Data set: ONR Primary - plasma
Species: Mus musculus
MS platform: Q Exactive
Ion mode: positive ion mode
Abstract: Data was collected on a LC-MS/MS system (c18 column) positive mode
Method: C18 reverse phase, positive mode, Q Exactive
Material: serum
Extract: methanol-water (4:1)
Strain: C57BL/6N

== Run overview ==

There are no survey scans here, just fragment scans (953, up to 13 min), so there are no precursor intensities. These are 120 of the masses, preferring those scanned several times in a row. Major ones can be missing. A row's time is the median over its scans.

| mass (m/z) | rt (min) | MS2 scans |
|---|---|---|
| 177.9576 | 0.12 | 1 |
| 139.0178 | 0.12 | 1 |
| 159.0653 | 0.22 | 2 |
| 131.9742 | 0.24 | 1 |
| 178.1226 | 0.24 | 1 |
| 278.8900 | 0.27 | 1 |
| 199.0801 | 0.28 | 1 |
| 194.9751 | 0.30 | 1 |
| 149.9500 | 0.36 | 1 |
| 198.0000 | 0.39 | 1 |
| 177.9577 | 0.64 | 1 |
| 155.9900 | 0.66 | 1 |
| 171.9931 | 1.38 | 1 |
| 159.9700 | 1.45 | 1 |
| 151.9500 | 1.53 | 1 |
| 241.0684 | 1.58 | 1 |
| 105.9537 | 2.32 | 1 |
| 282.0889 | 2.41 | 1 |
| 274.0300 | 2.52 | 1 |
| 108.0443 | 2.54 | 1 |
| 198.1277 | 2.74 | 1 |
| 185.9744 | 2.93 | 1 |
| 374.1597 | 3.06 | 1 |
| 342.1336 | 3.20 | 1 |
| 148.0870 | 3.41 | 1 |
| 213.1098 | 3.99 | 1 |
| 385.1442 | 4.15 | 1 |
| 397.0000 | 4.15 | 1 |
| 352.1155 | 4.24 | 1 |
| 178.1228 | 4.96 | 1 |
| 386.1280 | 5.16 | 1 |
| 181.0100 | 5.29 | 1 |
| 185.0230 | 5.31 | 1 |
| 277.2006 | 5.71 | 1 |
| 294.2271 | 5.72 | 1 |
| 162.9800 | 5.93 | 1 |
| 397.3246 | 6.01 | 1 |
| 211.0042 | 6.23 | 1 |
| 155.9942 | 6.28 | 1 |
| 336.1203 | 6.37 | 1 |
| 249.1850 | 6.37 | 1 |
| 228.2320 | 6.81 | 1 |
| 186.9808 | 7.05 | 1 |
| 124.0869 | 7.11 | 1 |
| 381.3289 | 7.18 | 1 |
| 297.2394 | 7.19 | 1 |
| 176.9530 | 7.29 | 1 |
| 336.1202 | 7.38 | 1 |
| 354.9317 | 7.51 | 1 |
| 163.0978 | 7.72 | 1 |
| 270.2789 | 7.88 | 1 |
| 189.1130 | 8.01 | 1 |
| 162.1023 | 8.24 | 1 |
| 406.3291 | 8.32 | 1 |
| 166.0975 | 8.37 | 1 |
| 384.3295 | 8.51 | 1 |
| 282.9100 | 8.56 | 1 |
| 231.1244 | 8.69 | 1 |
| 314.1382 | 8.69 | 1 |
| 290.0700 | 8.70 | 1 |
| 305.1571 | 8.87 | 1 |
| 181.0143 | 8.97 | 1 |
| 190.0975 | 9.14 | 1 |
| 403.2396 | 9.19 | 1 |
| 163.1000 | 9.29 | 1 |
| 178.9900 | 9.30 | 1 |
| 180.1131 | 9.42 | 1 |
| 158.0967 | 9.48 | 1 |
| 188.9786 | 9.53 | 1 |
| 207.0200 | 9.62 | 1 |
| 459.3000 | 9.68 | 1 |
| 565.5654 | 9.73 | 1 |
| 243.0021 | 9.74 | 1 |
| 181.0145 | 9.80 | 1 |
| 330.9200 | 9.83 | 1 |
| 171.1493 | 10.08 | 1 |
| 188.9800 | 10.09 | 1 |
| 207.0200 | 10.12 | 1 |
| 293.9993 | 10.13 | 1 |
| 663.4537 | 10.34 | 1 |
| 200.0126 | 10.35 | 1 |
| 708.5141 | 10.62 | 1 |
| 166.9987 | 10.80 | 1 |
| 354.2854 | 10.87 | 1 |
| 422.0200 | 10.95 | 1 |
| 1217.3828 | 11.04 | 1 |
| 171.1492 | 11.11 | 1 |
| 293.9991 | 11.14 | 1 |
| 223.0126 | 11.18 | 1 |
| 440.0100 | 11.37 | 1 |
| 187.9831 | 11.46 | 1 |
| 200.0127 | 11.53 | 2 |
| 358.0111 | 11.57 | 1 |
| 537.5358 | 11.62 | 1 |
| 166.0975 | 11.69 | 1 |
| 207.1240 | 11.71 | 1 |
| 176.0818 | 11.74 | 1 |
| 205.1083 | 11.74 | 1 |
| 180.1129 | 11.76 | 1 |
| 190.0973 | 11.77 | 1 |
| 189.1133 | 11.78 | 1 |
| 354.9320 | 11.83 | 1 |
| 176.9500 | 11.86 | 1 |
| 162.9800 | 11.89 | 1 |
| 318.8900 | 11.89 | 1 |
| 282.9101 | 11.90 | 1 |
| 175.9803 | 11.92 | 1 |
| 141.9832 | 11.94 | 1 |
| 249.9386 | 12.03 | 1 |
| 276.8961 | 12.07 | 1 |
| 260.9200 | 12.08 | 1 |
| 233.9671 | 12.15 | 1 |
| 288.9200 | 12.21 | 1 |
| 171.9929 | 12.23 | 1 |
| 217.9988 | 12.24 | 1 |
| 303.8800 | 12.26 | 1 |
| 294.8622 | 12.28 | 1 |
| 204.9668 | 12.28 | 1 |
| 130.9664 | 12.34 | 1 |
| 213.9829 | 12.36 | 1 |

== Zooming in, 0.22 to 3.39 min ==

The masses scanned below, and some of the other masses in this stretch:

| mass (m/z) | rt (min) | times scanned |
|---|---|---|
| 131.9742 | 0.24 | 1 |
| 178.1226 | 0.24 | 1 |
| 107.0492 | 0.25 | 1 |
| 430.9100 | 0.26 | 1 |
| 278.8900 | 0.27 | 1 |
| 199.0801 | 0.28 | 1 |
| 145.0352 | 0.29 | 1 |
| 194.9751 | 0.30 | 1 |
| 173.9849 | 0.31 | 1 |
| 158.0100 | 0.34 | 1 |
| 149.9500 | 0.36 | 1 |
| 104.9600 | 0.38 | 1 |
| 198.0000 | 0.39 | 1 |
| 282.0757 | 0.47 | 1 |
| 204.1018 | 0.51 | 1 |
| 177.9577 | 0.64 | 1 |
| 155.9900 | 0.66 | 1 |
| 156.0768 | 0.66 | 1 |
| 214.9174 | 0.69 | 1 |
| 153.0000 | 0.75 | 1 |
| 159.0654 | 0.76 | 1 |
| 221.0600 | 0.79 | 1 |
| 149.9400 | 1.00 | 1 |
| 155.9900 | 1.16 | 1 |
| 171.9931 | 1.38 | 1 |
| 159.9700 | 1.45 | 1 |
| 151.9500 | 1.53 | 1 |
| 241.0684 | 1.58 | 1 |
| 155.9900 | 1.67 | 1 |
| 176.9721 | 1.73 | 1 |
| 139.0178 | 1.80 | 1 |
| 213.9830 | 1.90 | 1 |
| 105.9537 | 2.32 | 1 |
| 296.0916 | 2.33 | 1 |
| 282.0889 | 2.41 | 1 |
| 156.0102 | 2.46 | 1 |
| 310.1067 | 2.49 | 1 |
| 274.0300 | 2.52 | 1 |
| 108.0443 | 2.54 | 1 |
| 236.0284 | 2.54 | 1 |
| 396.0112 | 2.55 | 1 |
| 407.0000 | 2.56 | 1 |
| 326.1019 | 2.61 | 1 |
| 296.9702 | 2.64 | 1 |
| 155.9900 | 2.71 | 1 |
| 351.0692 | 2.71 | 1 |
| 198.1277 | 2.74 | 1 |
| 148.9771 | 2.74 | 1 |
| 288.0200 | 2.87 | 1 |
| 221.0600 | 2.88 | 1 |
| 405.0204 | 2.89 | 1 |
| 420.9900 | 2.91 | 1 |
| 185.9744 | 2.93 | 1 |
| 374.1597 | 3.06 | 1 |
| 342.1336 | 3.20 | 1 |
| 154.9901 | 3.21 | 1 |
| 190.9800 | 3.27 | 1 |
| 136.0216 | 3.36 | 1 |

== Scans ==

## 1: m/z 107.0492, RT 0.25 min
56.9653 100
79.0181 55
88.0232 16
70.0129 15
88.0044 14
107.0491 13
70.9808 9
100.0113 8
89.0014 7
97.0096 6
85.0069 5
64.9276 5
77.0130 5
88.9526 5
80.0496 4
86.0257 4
Tentative composition C7H7O+. Much of the strong signal is not assigned to this ion.

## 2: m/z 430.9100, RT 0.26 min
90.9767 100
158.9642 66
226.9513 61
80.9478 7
Likely salt cluster ion.

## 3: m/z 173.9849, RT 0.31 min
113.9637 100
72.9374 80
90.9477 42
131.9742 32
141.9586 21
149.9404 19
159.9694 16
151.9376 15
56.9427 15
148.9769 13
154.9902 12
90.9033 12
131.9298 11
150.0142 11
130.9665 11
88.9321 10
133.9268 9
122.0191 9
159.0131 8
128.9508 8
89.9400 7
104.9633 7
Likely inorganic or metal-containing ion.

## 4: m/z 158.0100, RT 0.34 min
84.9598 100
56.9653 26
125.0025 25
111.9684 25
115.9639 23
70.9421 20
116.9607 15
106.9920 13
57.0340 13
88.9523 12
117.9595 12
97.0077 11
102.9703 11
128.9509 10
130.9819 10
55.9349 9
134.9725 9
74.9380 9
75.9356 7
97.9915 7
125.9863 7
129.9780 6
Mass differences fit C3H6 to 115.9639, C2H6O to 111.9684.

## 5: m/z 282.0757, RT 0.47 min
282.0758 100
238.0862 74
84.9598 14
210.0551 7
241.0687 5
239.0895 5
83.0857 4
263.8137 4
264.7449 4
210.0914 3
C16H12NO4+; most likely C16H11NO4 as [M+H]+. No structure assigned.
Peak formulas, by exact mass: 282.0758 = C16H12NO4+ (precursor); 238.0862 = C15H12NO2+ loss of CO2; 210.0914 = C14H12NO+ loss of C2O3; 210.0551 = C13H8NO2+ loss of C3H4O2

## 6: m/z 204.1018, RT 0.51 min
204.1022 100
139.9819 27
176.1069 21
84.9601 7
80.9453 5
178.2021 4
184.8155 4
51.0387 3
Tentative composition C12H14NO2+.

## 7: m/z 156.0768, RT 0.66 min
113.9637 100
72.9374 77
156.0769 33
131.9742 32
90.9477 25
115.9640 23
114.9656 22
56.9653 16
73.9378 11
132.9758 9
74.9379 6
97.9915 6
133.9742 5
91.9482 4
C6H10N3O2+; most likely C6H9N3O2 as [M+H]+. No structure assigned. Much of the strong signal is not assigned to this ion.

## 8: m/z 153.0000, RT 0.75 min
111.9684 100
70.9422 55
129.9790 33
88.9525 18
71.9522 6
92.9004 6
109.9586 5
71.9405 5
Likely inorganic or metal-containing ion.

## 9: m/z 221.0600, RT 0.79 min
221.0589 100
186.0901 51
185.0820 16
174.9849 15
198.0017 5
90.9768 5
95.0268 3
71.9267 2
Tentative composition C10H10ClN4+. This spectrum alone may not be enough to confirm it.
Peak formulas, by exact mass: 221.0589 = C10H10ClN4+ (precursor); 186.0901 = C10H10N4+•; 185.0820 = C10H9N4+ loss of HCl

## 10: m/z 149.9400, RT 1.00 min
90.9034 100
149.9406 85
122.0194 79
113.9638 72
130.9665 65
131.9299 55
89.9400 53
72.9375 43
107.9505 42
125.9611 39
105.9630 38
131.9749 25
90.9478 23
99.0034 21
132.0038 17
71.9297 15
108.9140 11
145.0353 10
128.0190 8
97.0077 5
Likely inorganic or metal-containing ion.

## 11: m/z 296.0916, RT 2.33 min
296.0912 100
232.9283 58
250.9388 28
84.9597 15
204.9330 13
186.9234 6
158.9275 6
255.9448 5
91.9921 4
Likely inorganic or metal-containing ion.

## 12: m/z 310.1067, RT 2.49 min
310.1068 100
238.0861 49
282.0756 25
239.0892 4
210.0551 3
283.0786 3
Tentative composition C18H16NO4+.
Peak formulas, by exact mass: 310.1068 = C18H16NO4+ (precursor); 282.0756 = C16H12NO4+ loss of C2H4; 238.0861 = C15H12NO2+ loss of C3H4O2; 210.0551 = C13H8NO2+ loss of C5H8O2

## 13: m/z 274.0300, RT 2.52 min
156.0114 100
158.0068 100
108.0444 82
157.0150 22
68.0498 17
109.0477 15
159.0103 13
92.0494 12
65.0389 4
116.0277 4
Not annotated.

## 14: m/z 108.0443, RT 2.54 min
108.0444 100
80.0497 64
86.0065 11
C6H6NO+; most likely C6H5NO as [M+H]+. No structure assigned.
Peak formulas, by exact mass: 108.0444 = C6H6NO+ (precursor); 80.0497 = C5H6N+ loss of CO

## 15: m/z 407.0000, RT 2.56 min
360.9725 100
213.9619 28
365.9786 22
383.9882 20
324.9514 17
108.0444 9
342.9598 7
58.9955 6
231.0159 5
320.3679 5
Likely inorganic or metal-containing ion.

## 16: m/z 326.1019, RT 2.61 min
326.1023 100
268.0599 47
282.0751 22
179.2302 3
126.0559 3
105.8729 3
Tentative composition C18H16NO5+.
Peak formulas, by exact mass: 326.1023 = C18H16NO5+ (precursor); 282.0751 = C16H12NO4+ loss of C2H4O; 268.0599 = C15H10NO4+ loss of C3H6O; 126.0559 = C6H8NO2+

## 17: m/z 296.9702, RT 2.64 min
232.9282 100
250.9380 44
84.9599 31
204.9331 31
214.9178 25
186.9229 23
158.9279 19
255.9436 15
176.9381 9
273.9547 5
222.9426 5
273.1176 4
Likely inorganic or metal-containing ion.

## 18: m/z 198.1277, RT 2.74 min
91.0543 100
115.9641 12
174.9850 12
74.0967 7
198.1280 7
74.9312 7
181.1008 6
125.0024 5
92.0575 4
Tentative composition C14H16N+. This spectrum alone may not be enough to confirm it.
Peak formulas, by exact mass: 198.1280 = C14H16N+ (precursor); 181.1008 = C14H13+ loss of NH3; 91.0543 = C7H7+ loss of C7H9N

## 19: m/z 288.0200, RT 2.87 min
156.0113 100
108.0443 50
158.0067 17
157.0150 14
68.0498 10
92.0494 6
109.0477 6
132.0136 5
[M+H]+ of C10H10ClN3O3S; best candidate, uncertain: Cc1onc(NS(=O)(=O)c2ccc(N)cc2)c1Cl.
Ranked candidates for C10H10ClN3O3S [M+H]+: Cc1onc(NS(=O)(=O)c2ccc(N)cc2)c1Cl 0.67; none of these 0.33
Peak formulas, by exact mass: 156.0113 = C6H6NO2S+ loss of C4H5ClN2O; 108.0443 = C6H6NO+ loss of C4H5ClN2O2S; 92.0494 = C6H6N+ loss of C4H5ClN2O3S; 68.0498 = C4H6N+

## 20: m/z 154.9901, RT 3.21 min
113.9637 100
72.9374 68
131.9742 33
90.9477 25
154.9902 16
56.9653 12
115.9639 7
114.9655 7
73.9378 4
Likely inorganic or metal-containing ion. A better scan would help confirm this.

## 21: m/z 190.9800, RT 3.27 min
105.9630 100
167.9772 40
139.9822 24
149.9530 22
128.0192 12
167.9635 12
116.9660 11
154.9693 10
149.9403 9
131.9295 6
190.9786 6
Likely inorganic or metal-containing ion.

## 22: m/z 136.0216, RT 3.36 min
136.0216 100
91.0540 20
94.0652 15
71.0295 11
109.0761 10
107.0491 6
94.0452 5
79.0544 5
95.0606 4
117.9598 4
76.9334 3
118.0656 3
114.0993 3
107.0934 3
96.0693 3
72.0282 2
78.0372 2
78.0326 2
Tentative composition C7H6NS+. This spectrum alone may not be enough to confirm it.

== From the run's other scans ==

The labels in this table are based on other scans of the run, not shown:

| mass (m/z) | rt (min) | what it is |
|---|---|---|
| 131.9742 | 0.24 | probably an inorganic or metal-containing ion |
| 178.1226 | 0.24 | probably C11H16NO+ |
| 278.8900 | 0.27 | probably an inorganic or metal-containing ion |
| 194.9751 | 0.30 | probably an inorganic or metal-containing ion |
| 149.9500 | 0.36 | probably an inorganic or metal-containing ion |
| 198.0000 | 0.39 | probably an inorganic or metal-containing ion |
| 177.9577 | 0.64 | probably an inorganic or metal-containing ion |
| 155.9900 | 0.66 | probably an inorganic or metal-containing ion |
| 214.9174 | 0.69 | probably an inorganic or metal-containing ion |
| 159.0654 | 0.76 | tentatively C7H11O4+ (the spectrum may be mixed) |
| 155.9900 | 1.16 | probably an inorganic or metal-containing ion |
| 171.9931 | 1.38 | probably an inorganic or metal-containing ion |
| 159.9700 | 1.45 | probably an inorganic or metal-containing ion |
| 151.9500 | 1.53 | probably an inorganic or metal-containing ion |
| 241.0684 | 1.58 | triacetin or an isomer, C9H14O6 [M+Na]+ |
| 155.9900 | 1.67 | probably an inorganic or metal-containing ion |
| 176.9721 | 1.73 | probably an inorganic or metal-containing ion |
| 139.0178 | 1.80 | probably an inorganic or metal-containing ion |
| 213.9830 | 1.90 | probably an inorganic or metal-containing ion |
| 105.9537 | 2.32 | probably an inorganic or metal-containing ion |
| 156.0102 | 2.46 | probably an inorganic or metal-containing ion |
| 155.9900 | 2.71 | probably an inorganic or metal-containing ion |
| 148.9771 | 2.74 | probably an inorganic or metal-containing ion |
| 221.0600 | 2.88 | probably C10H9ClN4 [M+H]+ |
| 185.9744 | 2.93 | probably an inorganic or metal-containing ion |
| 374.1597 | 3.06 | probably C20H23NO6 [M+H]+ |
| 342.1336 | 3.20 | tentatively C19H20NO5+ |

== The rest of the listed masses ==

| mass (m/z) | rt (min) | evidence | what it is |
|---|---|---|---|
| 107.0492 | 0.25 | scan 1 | tentatively C7H7O+ (the spectrum may be mixed) |
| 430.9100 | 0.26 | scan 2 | probably a salt cluster ion |
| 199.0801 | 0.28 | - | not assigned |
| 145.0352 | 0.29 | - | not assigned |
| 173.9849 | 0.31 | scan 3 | probably an inorganic or metal-containing ion |
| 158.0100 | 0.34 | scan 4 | not assigned |
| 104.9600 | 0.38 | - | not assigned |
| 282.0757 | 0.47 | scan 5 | probably C16H11NO4 [M+H]+ |
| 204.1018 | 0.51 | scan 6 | tentatively C12H14NO2+ |
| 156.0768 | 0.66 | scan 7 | probably C6H9N3O2 [M+H]+ (the spectrum may be mixed) |
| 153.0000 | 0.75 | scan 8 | probably an inorganic or metal-containing ion |
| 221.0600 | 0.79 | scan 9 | tentatively C10H10ClN4+ |
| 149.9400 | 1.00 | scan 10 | probably an inorganic or metal-containing ion |
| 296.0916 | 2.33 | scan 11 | probably an inorganic or metal-containing ion |
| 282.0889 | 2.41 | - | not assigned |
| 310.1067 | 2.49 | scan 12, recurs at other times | tentatively C18H16NO4+ (perhaps background, or a peak's tail) |
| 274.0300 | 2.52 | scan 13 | not assigned |
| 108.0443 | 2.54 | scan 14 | probably C6H5NO [M+H]+ |
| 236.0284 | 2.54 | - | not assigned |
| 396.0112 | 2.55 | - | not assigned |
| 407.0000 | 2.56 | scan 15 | probably an inorganic or metal-containing ion |
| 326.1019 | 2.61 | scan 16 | tentatively C18H16NO5+ |
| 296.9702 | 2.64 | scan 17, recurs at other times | probably an inorganic or metal-containing ion (perhaps background, or a peak's tail) |
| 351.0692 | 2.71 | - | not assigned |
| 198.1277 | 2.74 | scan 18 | tentatively C14H16N+ |
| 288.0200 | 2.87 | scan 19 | tentatively Cc1onc(NS(=O)(=O)c2ccc(N)cc2)c1Cl, C10H10ClN3O3S [M+H]+, often an added standard |
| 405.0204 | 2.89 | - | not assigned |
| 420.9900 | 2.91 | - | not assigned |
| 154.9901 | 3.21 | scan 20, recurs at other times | probably an inorganic or metal-containing ion (perhaps background, or a peak's tail) |
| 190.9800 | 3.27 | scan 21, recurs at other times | probably an inorganic or metal-containing ion (perhaps background, or a peak's tail) |
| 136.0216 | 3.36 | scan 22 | tentatively C7H6NS+ |